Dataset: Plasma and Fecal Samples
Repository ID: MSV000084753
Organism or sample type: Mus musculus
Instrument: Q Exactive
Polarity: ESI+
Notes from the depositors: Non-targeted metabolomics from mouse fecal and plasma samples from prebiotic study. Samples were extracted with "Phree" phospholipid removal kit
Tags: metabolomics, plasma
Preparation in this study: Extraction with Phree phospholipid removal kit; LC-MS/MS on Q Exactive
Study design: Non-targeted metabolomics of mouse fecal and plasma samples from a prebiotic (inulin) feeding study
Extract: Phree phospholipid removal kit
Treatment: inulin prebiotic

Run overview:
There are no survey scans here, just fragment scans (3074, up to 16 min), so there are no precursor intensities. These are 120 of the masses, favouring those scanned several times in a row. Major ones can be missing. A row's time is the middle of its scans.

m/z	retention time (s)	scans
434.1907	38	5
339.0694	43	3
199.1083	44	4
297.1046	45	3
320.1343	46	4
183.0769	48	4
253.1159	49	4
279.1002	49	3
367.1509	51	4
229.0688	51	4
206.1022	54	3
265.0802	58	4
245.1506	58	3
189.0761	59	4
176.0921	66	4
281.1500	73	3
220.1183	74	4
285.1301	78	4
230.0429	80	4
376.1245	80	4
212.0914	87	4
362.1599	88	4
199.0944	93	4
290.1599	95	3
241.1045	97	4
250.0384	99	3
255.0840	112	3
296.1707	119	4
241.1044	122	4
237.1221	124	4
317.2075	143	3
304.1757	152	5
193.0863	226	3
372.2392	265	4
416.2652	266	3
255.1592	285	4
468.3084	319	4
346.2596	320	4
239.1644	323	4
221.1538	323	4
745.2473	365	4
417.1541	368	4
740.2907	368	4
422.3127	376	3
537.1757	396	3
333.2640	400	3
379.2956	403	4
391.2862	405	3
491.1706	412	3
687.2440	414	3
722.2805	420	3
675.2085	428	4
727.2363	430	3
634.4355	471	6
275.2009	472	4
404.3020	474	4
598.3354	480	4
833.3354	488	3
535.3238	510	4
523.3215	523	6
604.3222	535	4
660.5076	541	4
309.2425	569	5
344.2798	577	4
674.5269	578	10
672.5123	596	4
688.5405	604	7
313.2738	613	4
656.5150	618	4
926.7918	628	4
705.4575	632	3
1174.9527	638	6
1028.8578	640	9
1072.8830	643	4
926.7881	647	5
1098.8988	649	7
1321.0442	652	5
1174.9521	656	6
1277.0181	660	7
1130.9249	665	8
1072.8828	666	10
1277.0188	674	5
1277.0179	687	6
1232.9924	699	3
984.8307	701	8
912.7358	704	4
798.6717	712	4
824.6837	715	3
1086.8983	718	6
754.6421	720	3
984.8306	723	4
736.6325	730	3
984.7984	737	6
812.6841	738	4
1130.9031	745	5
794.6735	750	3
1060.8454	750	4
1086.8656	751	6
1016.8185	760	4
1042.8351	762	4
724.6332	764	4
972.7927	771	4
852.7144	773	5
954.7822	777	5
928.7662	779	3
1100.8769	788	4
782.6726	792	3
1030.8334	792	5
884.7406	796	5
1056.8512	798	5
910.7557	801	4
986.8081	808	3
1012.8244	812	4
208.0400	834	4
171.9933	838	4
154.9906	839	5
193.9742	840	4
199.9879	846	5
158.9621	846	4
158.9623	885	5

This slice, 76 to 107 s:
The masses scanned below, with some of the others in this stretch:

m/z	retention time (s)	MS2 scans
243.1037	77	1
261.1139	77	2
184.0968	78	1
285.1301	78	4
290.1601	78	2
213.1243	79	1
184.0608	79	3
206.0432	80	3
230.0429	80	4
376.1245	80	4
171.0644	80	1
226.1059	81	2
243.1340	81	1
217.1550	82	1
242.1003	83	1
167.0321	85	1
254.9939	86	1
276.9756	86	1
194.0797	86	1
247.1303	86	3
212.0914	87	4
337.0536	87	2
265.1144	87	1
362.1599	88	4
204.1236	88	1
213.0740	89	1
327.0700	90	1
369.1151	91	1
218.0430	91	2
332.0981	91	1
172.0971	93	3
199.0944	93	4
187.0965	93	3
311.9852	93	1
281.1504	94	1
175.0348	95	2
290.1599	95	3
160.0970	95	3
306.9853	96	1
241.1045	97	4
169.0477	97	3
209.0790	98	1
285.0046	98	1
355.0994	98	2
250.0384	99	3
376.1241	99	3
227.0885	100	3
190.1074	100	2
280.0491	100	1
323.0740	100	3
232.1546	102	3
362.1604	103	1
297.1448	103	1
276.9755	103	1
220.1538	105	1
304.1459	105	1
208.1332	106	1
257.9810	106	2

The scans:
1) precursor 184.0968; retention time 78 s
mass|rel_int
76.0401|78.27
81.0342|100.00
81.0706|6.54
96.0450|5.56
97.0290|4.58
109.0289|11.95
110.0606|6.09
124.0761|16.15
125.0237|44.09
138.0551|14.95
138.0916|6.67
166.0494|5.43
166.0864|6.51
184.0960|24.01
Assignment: The ion is C9H14NO3+. Estimated probability 0.99.
Assigned peaks: 184.0960 precursor | 166.0864 C9H12NO2+ loss of H2O | 138.0916 C8H12NO+ loss of CH2O2 | 138.0551 C7H8NO2+ loss of C2H6O | 125.0237 C6H5O3+ loss of C3H9N | 124.0761 C7H10NO+ loss of C2H4O2 | 110.0606 C6H8NO+ loss of C3H6O2 | 109.0289 C6H5O2+ loss of C3H9NO | 97.0290 C5H5O2+ loss of C4H9NO | 96.0450 C5H6NO+ loss of C4H8O2 | 81.0706 C6H9+ loss of C3H5NO3 | 81.0342 C5H5O+ loss of C4H9NO2 | 76.0401 C2H6NO2+ loss of C7H8O

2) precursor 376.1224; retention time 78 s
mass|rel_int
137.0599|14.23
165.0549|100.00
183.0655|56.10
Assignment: C15H22NO10+; most likely C15H18O10 as [M+NH4]+. No structure assigned. Estimated probability 0.99.
Possible structures for C15H18O10 [M+NH4]+ (probability): O=C(O)CCc1cc(O)cc(OC2OC(C(=O)O)C(O)C(O)C2O)c1: 8% | O=C(CCc1cc(O)cc(O)c1)OC1OC(C(=O)O)C(O)C(O)C1O (in silico): 3% | other: 89%
Assigned peaks: 183.0655 C9H11O4+ loss of C6H11NO6 | 165.0549 C9H9O3+ | 137.0599 C8H9O2+

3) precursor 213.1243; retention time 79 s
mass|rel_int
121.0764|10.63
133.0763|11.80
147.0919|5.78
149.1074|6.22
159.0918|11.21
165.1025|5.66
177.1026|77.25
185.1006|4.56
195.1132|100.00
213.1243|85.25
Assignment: C10H17N2O3+; most likely C10H16N2O3 as [M+H]+. No structure assigned. Estimated probability 0.98.
Possible structures for C10H16N2O3 [M+H]+ (probability): OCCc1cnc(CCO)c(CCO)n1 (in silico): 15% | CC(O)c1nc(CCO)cnc1CCO (in silico): 3% | other: 82%
Assigned peaks: 213.1243 precursor | 195.1132 C10H15N2O2+ loss of H2O | 177.1026 C10H13N2O+ loss of 2 H2O | 165.1025 C9H13N2O+ loss of CH4O2 | 159.0918 C10H11N2+ loss of 3 H2O | 149.1074 C9H13N2+ loss of CH2O2 + H2O | 147.0919 C9H11N2+ | 133.0763 C8H9N2+ | 121.0764 C7H9N2+ loss of C3H8O3

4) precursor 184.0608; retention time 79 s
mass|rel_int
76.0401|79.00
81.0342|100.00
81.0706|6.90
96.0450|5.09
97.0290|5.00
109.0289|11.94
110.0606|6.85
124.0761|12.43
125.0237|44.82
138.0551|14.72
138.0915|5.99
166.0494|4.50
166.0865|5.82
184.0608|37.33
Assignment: C8H10NO4+; most likely C8H9NO4 as [M+H]+. No structure assigned. Estimated probability 0.95.
Possible structures for C8H9NO4 [M+H]+ (probability): 2-[[2-(furan-2-yl)acetyl]amino]acetic acid, O=C(O)CNC(=O)Cc1ccco1 (in silico): 15% | other: 85%
Assigned peaks: 184.0608 precursor | 166.0494 C8H8NO3+ loss of H2O | 138.0551 C7H8NO2+ loss of CH2O2 | 125.0237 C6H5O3+ loss of C2H5NO | 110.0606 C6H8NO+ loss of C2H2O3 | 109.0289 C6H5O2+ loss of C2H5NO2 | 97.0290 C5H5O2+ loss of C3H5NO2 | 96.0450 C5H6NO+ loss of C3H4O3 | 81.0706 C6H9+ loss of C2HNO4 | 81.0342 C5H5O+ loss of C3H5NO3 | 76.0401 C2H6NO2+ loss of C6H4O2

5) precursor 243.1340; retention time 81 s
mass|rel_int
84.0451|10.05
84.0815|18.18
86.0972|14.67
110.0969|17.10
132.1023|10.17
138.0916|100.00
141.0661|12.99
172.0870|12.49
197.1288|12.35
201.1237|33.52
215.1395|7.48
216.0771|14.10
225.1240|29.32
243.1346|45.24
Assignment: The ion is C11H19N2O4+. Estimated probability 1.00.
Assigned peaks: 243.1346 precursor | 225.1240 C11H17N2O3+ loss of H2O | 215.1395 C10H19N2O3+ loss of CO | 201.1237 C9H17N2O3+ loss of C2H2O | 197.1288 C10H17N2O2+ loss of CH2O2 | 141.0661 C6H9N2O2+ loss of C5H10O2 | 138.0916 C8H12NO+ loss of C3H7NO3 | 132.1023 C6H14NO2+ loss of C5H5NO2 | 110.0969 C7H12N+ loss of C4H7NO4 | 86.0972 C5H12N+ loss of C6H7NO4 | 84.0815 C5H10N+ loss of C6H9NO4 | 84.0451 C4H6NO+ loss of C7H13NO3

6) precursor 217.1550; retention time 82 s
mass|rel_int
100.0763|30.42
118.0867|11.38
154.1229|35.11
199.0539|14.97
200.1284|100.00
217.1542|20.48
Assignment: Tentatively 2-(5-aminopentanoylamino)-3-methylbutanoic acid, CC(C)C(NC(=O)CCCCN)C(=O)O (C10H20N2O3, [M+H]+). Estimated probability 0.57.
Possible structures for C10H20N2O3 [M+H]+ (probability): 2-(5-aminopentanoylamino)-3-methylbutanoic acid, CC(C)C(NC(=O)CCCCN)C(=O)O: 57% | 2-(5-aminopentanoylamino)pentanoic acid, CCCC(NC(=O)CCCCN)C(=O)O: 5% | other: 38%
Assigned peaks: 217.1542 precursor | 200.1284 C10H18NO3+ loss of NH3 | 154.1229 C9H16NO+ loss of CH5NO2 | 118.0867 C5H12NO2+ loss of C5H9NO | 100.0763 C5H10NO+ loss of C5H11NO2

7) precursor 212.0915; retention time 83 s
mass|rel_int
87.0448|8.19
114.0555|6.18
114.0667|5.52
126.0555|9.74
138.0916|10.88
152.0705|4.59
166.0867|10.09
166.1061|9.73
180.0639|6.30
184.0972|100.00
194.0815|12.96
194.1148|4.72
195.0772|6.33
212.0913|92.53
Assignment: The ion is C10H14NO4+. Estimated probability 1.00.
Assigned peaks: 212.0913 precursor | 194.0815 C10H12NO3+ loss of H2O | 184.0972 C9H14NO3+ loss of CO | 166.0867 C9H12NO2+ loss of CH2O2 | 152.0705 C8H10NO2+ loss of C2H4O2 | 138.0916 C8H12NO+ loss of C2H2O3 | 126.0555 C6H8NO2+ loss of C4H6O2 | 114.0555 C5H8NO2+ loss of C5H6O2 | 87.0448 C4H7O2+ loss of C6H7NO2

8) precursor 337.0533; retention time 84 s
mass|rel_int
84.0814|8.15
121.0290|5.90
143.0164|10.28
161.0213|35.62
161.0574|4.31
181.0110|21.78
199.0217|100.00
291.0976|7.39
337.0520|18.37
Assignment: C13H14NaO9+; most likely C13H14O9 as [M+Na]+. No structure assigned. Estimated probability 0.96.
Possible structures for C13H14O9 [M+Na]+ (probability): O=C(OC1OC(C(=O)O)C(O)C(O)C1O)c1ccc(O)cc1: 6% | O=C(O)c1ccc(OC2OC(C(=O)O)C(O)C(O)C2O)cc1: 4% | 1-Salicylate glucuronide, O=C(O)c1ccccc1OC1OC(C(=O)O)C(O)C(O)C1O: 4% | O=C(OC1OC(C(=O)O)C(O)C(O)C1O)c1cccc(O)c1: 3% | other: 83%
Assigned peaks: 337.0520 precursor | 199.0217 C6H8NaO6+ loss of C7H6O3 | 181.0110 C6H6NaO5+ loss of C7H8O4 | 161.0574 C8H10NaO2+ loss of C5H4O7 | 161.0213 C7H6NaO3+ loss of C6H8O6 | 121.0290 C7H5O2+

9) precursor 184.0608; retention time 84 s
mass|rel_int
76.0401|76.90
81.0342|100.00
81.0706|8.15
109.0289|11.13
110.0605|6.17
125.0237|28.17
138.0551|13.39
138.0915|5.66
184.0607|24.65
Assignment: C8H10NO4+; most likely C8H9NO4 as [M+H]+. No structure assigned. Estimated probability 0.95.
Possible structures for C8H9NO4 [M+H]+ (probability): 2-[[2-(furan-2-yl)acetyl]amino]acetic acid, O=C(O)CNC(=O)Cc1ccco1 (in silico): 15% | other: 85%
Assigned peaks: 184.0607 precursor | 138.0551 C7H8NO2+ loss of CH2O2 | 125.0237 C6H5O3+ loss of C2H5NO | 110.0605 C6H8NO+ loss of C2H2O3 | 109.0289 C6H5O2+ loss of C2H5NO2 | 81.0706 C6H9+ loss of C2HNO4 | 81.0342 C5H5O+ loss of C3H5NO3 | 76.0401 C2H6NO2+ loss of C6H4O2

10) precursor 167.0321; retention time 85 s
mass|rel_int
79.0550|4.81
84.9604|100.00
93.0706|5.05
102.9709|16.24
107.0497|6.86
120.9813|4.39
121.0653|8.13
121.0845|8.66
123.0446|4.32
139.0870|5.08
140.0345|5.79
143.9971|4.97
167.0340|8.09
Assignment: Best ion formula, uncertain: C6H8NaO4+. The call may need more than this one scan. Some main peaks are unassigned, so the spectrum may be mixed.

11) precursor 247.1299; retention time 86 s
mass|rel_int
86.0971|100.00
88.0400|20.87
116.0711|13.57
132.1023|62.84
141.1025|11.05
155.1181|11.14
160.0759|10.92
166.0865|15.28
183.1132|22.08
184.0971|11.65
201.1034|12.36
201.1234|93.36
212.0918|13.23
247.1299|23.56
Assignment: C10H19N2O5+; most likely C10H18N2O5 as [M+H]+. No structure assigned. Estimated probability 0.90.
Possible structures for C10H18N2O5 [M+H]+ (probability): beta-Aspartylleucine, CC(C)CC(NC(=O)CC(N)C(=O)O)C(=O)O: 39% | Asp-Ile, CCC(C)C(NC(=O)C(N)CC(=O)O)C(=O)O: 3% | other: 58%
Assigned peaks: 247.1299 precursor | 212.0918 C10H14NO4+ loss of H2O + NH3 | 201.1234 C9H17N2O3+ loss of CH2O2 | 184.0971 C9H14NO3+ loss of CH5NO2 | 183.1132 C9H15N2O2+ loss of CH2O2 + H2O | 166.0865 C9H12NO2+ | 155.1181 C8H15N2O+ loss of C2H4O4 | 141.1025 C7H13N2O+ loss of C3H6O4 | 132.1023 C6H14NO2+ loss of C4H5NO3 | 116.0711 C5H10NO2+ loss of C5H9NO3 | 88.0400 C3H6NO2+ loss of C7H13NO3 | 86.0971 C5H12N+ loss of C5H7NO5

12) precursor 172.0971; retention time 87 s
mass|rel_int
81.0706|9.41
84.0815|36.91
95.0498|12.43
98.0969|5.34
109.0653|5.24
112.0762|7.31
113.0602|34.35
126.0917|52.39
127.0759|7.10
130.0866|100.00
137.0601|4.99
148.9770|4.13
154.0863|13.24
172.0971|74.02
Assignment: C8H14NO3+; most likely C8H13NO3 as [M+H]+. No structure assigned. Estimated probability 0.74.
Assigned peaks: 172.0971 precursor | 154.0863 C8H12NO2+ loss of H2O | 137.0601 C8H9O2+ loss of H2O + NH3 | 130.0866 C6H12NO2+ loss of C2H2O | 127.0759 C7H11O2+ loss of CH3NO | 126.0917 C7H12NO+ loss of CH2O2 | 113.0602 C6H9O2+ loss of C2H5NO | 112.0762 C6H10NO+ loss of C2H4O2 | 109.0653 C7H9O+ loss of CH5NO2 | 98.0969 C6H12N+ loss of C2H2O3 | 95.0498 C6H7O+ loss of C2H7NO2 | 84.0815 C5H10N+ loss of C3H4O3 | 81.0706 C6H9+ loss of C2H5NO3

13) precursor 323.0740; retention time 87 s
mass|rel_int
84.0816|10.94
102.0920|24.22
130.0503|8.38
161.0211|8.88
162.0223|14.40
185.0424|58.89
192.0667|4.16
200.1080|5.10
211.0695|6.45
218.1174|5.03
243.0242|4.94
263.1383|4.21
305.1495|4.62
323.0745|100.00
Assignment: Mass differences fit C6H10O5 to 161.0211. Small ions: 130.0503 C5H8NO3+, 102.0920 C5H12NO+, 84.0816 C5H10N+.

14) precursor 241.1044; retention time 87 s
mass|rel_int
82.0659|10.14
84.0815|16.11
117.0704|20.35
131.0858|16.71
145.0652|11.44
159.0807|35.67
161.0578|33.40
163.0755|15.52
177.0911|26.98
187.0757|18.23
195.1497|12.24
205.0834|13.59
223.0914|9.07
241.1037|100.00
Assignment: Mass differences fit 2 H2O to 205.0834. Small ions: 131.0858 C10H11+, 117.0704 C9H9+.

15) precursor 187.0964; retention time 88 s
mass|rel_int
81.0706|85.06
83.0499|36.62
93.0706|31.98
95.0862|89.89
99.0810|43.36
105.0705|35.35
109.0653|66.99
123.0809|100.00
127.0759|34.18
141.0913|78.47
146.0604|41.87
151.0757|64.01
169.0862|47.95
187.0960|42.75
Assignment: Precursor ion composition C9H15O4+; no structure assigned.
Assigned peaks: 187.0960 precursor | 169.0862 C9H13O3+ loss of H2O | 151.0757 C9H11O2+ loss of 2 H2O | 141.0913 C8H13O2+ loss of CH2O2 | 127.0759 C7H11O2+ loss of C2H4O2 | 123.0809 C8H11O+ loss of CH2O2 + H2O | 109.0653 C7H9O+ loss of C2H6O3 | 105.0705 C8H9+ | 99.0810 C6H11O+ loss of C3H4O3 | 95.0862 C7H11+ loss of C2H4O4 | 93.0706 C7H9+ loss of C2H6O4 | 83.0499 C5H7O+ loss of C4H8O3 | 81.0706 C6H9+ loss of C3H6O4

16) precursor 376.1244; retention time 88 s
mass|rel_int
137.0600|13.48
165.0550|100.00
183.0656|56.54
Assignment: The ion is C15H22NO10+. Estimated probability 1.00.
Assigned peaks: 183.0656 C9H11O4+ loss of C6H11NO6 | 165.0550 C9H9O3+ | 137.0600 C8H9O2+

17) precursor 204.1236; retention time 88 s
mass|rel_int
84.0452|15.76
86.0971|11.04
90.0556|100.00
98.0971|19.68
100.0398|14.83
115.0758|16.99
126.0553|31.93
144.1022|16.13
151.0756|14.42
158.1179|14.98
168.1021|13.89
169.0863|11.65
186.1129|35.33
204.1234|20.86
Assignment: The ion is C9H18NO4+. Estimated probability 0.99.
Assigned peaks: 204.1234 precursor | 186.1129 C9H16NO3+ loss of H2O | 169.0863 C9H13O3+ loss of H2O + NH3 | 168.1021 C9H14NO2+ loss of 2 H2O | 158.1179 C8H16NO2+ loss of CH2O2 | 151.0756 C9H11O2+ loss of 2 H2O + NH3 | 144.1022 C7H14NO2+ loss of C2H4O2 | 126.0553 C6H8NO2+ | 115.0758 C6H11O2+ loss of C3H7NO2 | 100.0398 C4H6NO2+ loss of C5H12O2 | 98.0971 C6H12N+ loss of C3H6O4 | 90.0556 C3H8NO2+ loss of C6H10O2 | 86.0971 C5H12N+ loss of C4H6O4 | 84.0452 C4H6NO+ loss of C5H12O3

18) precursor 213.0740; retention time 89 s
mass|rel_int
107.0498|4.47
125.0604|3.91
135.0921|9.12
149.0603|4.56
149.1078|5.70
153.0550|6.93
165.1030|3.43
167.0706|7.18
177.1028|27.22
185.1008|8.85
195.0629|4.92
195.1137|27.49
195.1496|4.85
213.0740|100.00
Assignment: Mass differences fit H2O to 195.0629.

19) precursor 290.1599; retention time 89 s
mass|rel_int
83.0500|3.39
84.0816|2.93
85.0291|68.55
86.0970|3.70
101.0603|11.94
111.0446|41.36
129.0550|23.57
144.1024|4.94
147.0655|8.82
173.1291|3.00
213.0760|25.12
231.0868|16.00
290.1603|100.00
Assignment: acylcarnitine; CAR 6:1;O2; C13H23NO6; [M+H]+.
Assigned peaks: 290.1603 precursor | 231.0868 C10H15O6+ loss of C3H9N | 213.0760 C10H13O5+ | 147.0655 C6H11O4+ loss of C7H13NO2 | 144.1024 C7H14NO2+ loss of C6H10O4 | 129.0550 C6H9O3+ loss of C7H15NO3 | 111.0446 C6H7O2+ loss of C7H17NO4 | 101.0603 C5H9O2+ loss of C8H15NO4 | 86.0970 C5H12N+ | 85.0291 C4H5O2+ | 84.0816 C5H10N+ | 83.0500 C5H7O+

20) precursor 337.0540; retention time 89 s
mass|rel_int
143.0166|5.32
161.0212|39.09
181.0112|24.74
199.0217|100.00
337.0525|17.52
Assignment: C13H14NaO9+; most likely C13H14O9 as [M+Na]+. No structure assigned. Estimated probability 0.98.
Possible structures for C13H14O9 [M+Na]+ (probability): O=C(OC1OC(C(=O)O)C(O)C(O)C1O)c1ccc(O)cc1: 6% | O=C(O)c1ccc(OC2OC(C(=O)O)C(O)C(O)C2O)cc1: 4% | 1-Salicylate glucuronide, O=C(O)c1ccccc1OC1OC(C(=O)O)C(O)C(O)C1O: 4% | O=C(OC1OC(C(=O)O)C(O)C(O)C1O)c1cccc(O)c1: 3% | other: 83%
Assigned peaks: 337.0525 precursor | 199.0217 C6H8NaO6+ loss of C7H6O3 | 181.0112 C6H6NaO5+ loss of C7H8O4 | 161.0212 C7H6NaO3+ loss of C6H8O6

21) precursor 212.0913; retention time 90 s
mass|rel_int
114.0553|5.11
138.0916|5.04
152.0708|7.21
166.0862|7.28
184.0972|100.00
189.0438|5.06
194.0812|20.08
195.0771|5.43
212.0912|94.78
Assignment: The ion is C10H14NO4+. Estimated probability 1.00.
Assigned peaks: 212.0912 precursor | 194.0812 C10H12NO3+ loss of H2O | 184.0972 C9H14NO3+ loss of CO | 166.0862 C9H12NO2+ loss of CH2O2 | 152.0708 C8H10NO2+ loss of C2H4O2 | 138.0916 C8H12NO+ loss of C2H2O3 | 114.0553 C5H8NO2+ loss of C5H6O2

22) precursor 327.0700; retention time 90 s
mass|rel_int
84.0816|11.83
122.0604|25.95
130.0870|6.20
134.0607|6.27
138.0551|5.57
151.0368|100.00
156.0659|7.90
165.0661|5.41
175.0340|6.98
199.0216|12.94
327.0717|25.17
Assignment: Small ions: 156.0659 C7H10NO3+, 122.0604 C7H8NO+, 84.0816 C5H10N+.

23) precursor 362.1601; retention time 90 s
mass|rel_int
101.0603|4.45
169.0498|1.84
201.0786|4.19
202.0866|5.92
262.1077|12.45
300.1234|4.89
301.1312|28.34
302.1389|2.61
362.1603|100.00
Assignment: Formula only (level 4): ion C19H24NO6+; adduct uncertain.
Assigned peaks: 362.1603 precursor | 302.1389 C17H20NO4+ loss of C2H4O2 | 301.1312 C17H19NO4+• | 300.1234 C17H18NO4+ loss of C2H6O2 | 262.1077 C14H16NO4+ loss of C5H8O2 | 202.0866 C12H12NO2+ loss of C7H12O4 | 201.0786 C12H11NO2+• | 169.0498 C8H9O4+ loss of C11H15NO2 | 101.0603 C5H9O2+

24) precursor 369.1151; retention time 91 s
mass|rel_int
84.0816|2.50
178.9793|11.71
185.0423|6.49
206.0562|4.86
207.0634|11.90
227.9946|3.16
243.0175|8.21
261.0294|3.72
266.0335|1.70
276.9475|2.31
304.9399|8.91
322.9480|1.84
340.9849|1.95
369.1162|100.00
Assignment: Mass differences fit C6H10O5 to 207.0634. Small ions: 84.0816 C5H10N+.

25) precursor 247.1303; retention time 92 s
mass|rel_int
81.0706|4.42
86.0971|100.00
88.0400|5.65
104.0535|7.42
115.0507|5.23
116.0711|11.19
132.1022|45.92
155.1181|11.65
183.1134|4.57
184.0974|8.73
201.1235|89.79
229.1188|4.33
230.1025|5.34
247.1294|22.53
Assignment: C10H19N2O5+; most likely C10H18N2O5 as [M+H]+. No structure assigned. Estimated probability 0.94.
Possible structures for C10H18N2O5 [M+H]+ (probability): beta-Aspartylleucine, CC(C)CC(NC(=O)CC(N)C(=O)O)C(=O)O: 41% | Asp-Ile, CCC(C)C(NC(=O)C(N)CC(=O)O)C(=O)O: 3% | other: 56%
Assigned peaks: 247.1294 precursor | 230.1025 C10H16NO5+ loss of NH3 | 229.1188 C10H17N2O4+ loss of H2O | 201.1235 C9H17N2O3+ loss of CH2O2 | 184.0974 C9H14NO3+ loss of CH5NO2 | 183.1134 C9H15N2O2+ loss of CH2O2 + H2O | 155.1181 C8H15N2O+ loss of C2H4O4 | 132.1022 C6H14NO2+ loss of C4H5NO3 | 116.0711 C5H10NO2+ loss of C5H9NO3 | 115.0507 C4H7N2O2+ loss of C6H12O3 | 88.0400 C3H6NO2+ loss of C7H13NO3 | 86.0971 C5H12N+ loss of C5H7NO5 | 81.0706 C6H9+ loss of C4H10N2O5

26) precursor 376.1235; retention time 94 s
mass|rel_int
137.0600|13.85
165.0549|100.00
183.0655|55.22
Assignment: C15H22NO10+; most likely C15H18O10 as [M+NH4]+. No structure assigned. Estimated probability 0.99.
Possible structures for C15H18O10 [M+NH4]+ (probability): O=C(O)CCc1cc(O)cc(OC2OC(C(=O)O)C(O)C(O)C2O)c1: 8% | O=C(CCc1cc(O)cc(O)c1)OC1OC(C(=O)O)C(O)C(O)C1O (in silico): 3% | other: 89%
Assigned peaks: 183.0655 C9H11O4+ loss of C6H11NO6 | 165.0549 C9H9O3+ | 137.0600 C8H9O2+

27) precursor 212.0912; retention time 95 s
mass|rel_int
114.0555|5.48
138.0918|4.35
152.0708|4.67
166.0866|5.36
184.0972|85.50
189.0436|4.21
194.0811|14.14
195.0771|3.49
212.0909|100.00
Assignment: C10H14NO4+; most likely C10H13NO4 as [M+H]+. No structure assigned. Estimated probability 0.90.
Assigned peaks: 212.0909 precursor | 194.0811 C10H12NO3+ loss of H2O | 184.0972 C9H14NO3+ loss of CO | 166.0866 C9H12NO2+ loss of CH2O2 | 152.0708 C8H10NO2+ loss of C2H4O2 | 138.0918 C8H12NO+ loss of C2H2O3 | 114.0555 C5H8NO2+ loss of C5H6O2

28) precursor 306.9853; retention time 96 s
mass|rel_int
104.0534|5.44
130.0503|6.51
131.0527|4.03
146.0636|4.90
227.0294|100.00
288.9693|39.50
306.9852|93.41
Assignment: Mass differences fit SO3 to 227.0294.

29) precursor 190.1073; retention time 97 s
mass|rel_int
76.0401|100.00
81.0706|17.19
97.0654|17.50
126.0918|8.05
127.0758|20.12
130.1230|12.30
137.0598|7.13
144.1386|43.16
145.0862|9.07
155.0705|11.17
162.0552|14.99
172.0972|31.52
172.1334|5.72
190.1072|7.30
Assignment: The ion is C8H16NO4+. Estimated probability 1.00.
Assigned peaks: 190.1072 precursor | 172.0972 C8H14NO3+ loss of H2O | 155.0705 C8H11O3+ loss of H2O + NH3 | 145.0862 C7H13O3+ loss of CH3NO | 137.0598 C8H9O2+ loss of 2 H2O + NH3 | 127.0758 C7H11O2+ loss of CH5NO2 | 126.0918 C7H12NO+ loss of CH2O2 + H2O | 97.0654 C6H9O+ loss of C2H7NO3 | 81.0706 C6H9+ loss of C2H7NO4 | 76.0401 C2H6NO2+ loss of C6H10O2

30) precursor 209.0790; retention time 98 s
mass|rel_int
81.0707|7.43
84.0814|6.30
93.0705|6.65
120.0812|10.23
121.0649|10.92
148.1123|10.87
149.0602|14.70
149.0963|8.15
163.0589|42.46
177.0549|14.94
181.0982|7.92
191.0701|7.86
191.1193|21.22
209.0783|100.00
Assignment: Small ions: 93.0705 C7H9+, 81.0707 C6H9+.

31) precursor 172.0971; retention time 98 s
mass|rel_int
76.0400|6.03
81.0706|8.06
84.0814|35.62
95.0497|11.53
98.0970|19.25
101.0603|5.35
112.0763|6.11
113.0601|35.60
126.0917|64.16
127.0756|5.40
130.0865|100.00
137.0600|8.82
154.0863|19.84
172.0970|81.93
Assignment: The ion is C8H14NO3+. Estimated probability 1.00.
Assigned peaks: 172.0970 precursor | 154.0863 C8H12NO2+ loss of H2O | 137.0600 C8H9O2+ loss of H2O + NH3 | 130.0865 C6H12NO2+ loss of C2H2O | 127.0756 C7H11O2+ loss of CH3NO | 126.0917 C7H12NO+ loss of CH2O2 | 113.0601 C6H9O2+ loss of C2H5NO | 112.0763 C6H10NO+ loss of C2H4O2 | 101.0603 C5H9O2+ loss of C3H5NO | 98.0970 C6H12N+ loss of C2H2O3 | 95.0497 C6H7O+ loss of C2H7NO2 | 84.0814 C5H10N+ loss of C3H4O3 | 81.0706 C6H9+ loss of C2H5NO3 | 76.0400 C2H6NO2+ loss of C6H8O

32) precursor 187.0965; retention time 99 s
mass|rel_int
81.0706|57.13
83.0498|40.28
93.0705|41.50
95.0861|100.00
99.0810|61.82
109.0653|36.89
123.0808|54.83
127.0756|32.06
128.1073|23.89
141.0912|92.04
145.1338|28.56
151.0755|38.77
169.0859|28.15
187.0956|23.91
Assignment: Best formula C9H14O4 as [M+H]+; not identified further.
Assigned peaks: 187.0956 precursor | 169.0859 C9H13O3+ loss of H2O | 151.0755 C9H11O2+ loss of 2 H2O | 141.0912 C8H13O2+ loss of CH2O2 | 127.0756 C7H11O2+ loss of C2H4O2 | 123.0808 C8H11O+ loss of CH2O2 + H2O | 109.0653 C7H9O+ loss of C2H6O3 | 99.0810 C6H11O+ loss of C3H4O3 | 95.0861 C7H11+ loss of C2H4O4 | 93.0705 C7H9+ loss of C2H6O4 | 83.0498 C5H7O+ loss of C4H8O3 | 81.0706 C6H9+ loss of C3H6O4

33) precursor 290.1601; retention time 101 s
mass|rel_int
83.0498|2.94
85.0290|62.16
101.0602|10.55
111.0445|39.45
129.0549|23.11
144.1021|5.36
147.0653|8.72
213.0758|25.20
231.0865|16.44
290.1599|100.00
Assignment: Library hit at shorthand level: CAR 6:1;O2 | C13H23NO6 | [M+H]+. Only the carbons, unsaturation and extra oxygens of the chain are known.
Assigned peaks: 290.1599 precursor | 231.0865 C10H15O6+ loss of C3H9N | 213.0758 C10H13O5+ | 144.1021 C7H14NO2+ loss of C6H10O4 | 129.0549 C6H9O3+ loss of C7H15NO3 | 111.0445 C6H7O2+ loss of C7H17NO4 | 101.0602 C5H9O2+ loss of C8H15NO4 | 85.0290 C4H5O2+ | 83.0498 C5H7O+

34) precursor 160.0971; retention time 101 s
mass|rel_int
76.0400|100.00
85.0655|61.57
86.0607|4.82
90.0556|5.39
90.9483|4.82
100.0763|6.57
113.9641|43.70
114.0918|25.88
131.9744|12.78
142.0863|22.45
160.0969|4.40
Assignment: C7H14NO3+; most likely C7H13NO3 as [M+H]+. No structure assigned. Estimated probability 0.98. Likely class: Carboxylic acids and derivatives.
Possible structures for C7H13NO3 [M+H]+ (probability): Gly-C5:0, CCCCC(=O)NCC(=O)O: 7% | Isovalerylglycine, CC(C)CC(=O)NCC(=O)O: 7% | other: 86%
Assigned peaks: 160.0969 precursor | 142.0863 C7H12NO2+ loss of H2O | 114.0918 C6H12NO+ loss of CH2O2 | 100.0763 C5H10NO+ loss of C2H4O2 | 90.0556 C3H8NO2+ loss of C4H6O | 86.0607 C4H8NO+ loss of C3H6O2 | 85.0655 C5H9O+ loss of C2H5NO2 | 76.0400 C2H6NO2+ loss of C5H8O

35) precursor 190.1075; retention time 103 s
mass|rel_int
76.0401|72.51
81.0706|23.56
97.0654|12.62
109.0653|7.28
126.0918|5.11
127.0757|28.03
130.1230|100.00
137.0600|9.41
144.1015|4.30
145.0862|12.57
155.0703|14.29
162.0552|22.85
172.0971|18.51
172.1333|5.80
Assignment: The ion is C8H16NO4+. Estimated probability 1.00. Likely class: Carboxylic acids and derivatives.
Assigned peaks: 172.0971 C8H14NO3+ loss of H2O | 155.0703 C8H11O3+ loss of H2O + NH3 | 145.0862 C7H13O3+ loss of CH3NO | 144.1015 C7H14NO2+ loss of CH2O2 | 137.0600 C8H9O2+ loss of 2 H2O + NH3 | 127.0757 C7H11O2+ loss of CH5NO2 | 126.0918 C7H12NO+ loss of CH2O2 + H2O | 109.0653 C7H9O+ | 97.0654 C6H9O+ loss of C2H7NO3 | 81.0706 C6H9+ loss of C2H7NO4 | 76.0401 C2H6NO2+ loss of C6H10O2

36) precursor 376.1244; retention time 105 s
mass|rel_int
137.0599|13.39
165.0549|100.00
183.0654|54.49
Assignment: C15H22NO10+; most likely C15H18O10 as [M+NH4]+. No structure assigned. Estimated probability 1.00.
Possible structures for C15H18O10 [M+NH4]+ (probability): O=C(O)CCc1cc(O)cc(OC2OC(C(=O)O)C(O)C(O)C2O)c1: 8% | O=C(CCc1cc(O)cc(O)c1)OC1OC(C(=O)O)C(O)C(O)C1O (in silico): 3% | other: 89%
Assigned peaks: 183.0654 C9H11O4+ loss of C6H11NO6 | 165.0549 C9H9O3+ | 137.0599 C8H9O2+

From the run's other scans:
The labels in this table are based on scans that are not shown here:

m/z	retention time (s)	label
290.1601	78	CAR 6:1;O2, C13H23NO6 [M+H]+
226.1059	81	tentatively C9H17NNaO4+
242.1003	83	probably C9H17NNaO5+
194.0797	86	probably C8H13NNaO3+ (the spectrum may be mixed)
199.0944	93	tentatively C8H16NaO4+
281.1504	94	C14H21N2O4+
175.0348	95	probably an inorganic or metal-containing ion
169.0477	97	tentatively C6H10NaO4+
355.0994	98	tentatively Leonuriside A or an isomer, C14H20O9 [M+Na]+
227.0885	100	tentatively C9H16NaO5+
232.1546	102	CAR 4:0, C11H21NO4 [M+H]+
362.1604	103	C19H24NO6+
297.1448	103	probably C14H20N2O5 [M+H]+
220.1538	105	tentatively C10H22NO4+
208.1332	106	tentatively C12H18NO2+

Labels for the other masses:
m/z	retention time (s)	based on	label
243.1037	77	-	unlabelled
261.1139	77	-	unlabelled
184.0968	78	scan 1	C9H14NO3+
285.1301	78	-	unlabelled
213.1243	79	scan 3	probably C10H16N2O3 [M+H]+
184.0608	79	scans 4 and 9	probably C8H9NO4 [M+H]+
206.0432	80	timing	probably [M+Na]+ of the molecule that gives 184.0608 (C8H9NO4)
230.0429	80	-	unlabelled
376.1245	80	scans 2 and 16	probably C15H18O10 [M+NH4]+
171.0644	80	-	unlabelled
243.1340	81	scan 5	C11H19N2O4+
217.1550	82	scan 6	tentatively 2-(5-aminopentanoylamino)-3-methylbutanoic acid, C10H20N2O3 [M+H]+
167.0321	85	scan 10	tentatively C6H8NaO4+ (the spectrum may be mixed)
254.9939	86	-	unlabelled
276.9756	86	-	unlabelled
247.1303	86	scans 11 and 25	probably C10H18N2O5 [M+H]+
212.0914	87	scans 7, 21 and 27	probably C10H13NO4 [M+H]+
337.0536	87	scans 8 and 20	probably C13H14O9 [M+Na]+
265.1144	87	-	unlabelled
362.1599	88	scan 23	C19H24NO6+
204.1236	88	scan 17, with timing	probably [M+NH4]+ of the molecule that gives 187.0965 (C9H14O4)
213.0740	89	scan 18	unlabelled
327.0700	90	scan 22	unlabelled
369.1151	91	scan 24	unlabelled
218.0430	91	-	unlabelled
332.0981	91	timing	probably [M+NH4]+ of the molecule that gives 337.0536 (C13H14O9)
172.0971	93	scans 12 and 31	probably C8H13NO3 [M+H]+
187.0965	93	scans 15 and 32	probably C9H14O4 [M+H]+
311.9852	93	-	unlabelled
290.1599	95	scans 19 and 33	CAR 6:1;O2, C13H23NO6 [M+H]+
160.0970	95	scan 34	probably C7H13NO3 [M+H]+
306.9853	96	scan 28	unlabelled
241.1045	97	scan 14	unlabelled
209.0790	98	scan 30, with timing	probably [M+Na]+ of the molecule that gives 187.0965 (C9H14O4)
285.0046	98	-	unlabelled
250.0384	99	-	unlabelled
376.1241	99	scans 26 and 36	probably C15H18O10 [M+NH4]+
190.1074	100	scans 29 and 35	C8H16NO4+
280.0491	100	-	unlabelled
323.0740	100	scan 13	unlabelled
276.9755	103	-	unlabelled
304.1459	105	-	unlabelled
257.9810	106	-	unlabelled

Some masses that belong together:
- At 79 s, 2 masses probably come from one molecule, C8H9NO4: 184.0608 [M+H]+ and 206.0432 [M+Na]+.
- At 87 s, 2 masses probably come from one molecule, C13H14O9: 337.0536 [M+Na]+ and 332.0981 [M+NH4]+.
- At 93 s, 3 masses probably come from one molecule, C9H14O4: 187.0965 [M+H]+, 209.0790 [M+Na]+ and 204.1236 [M+NH4]+.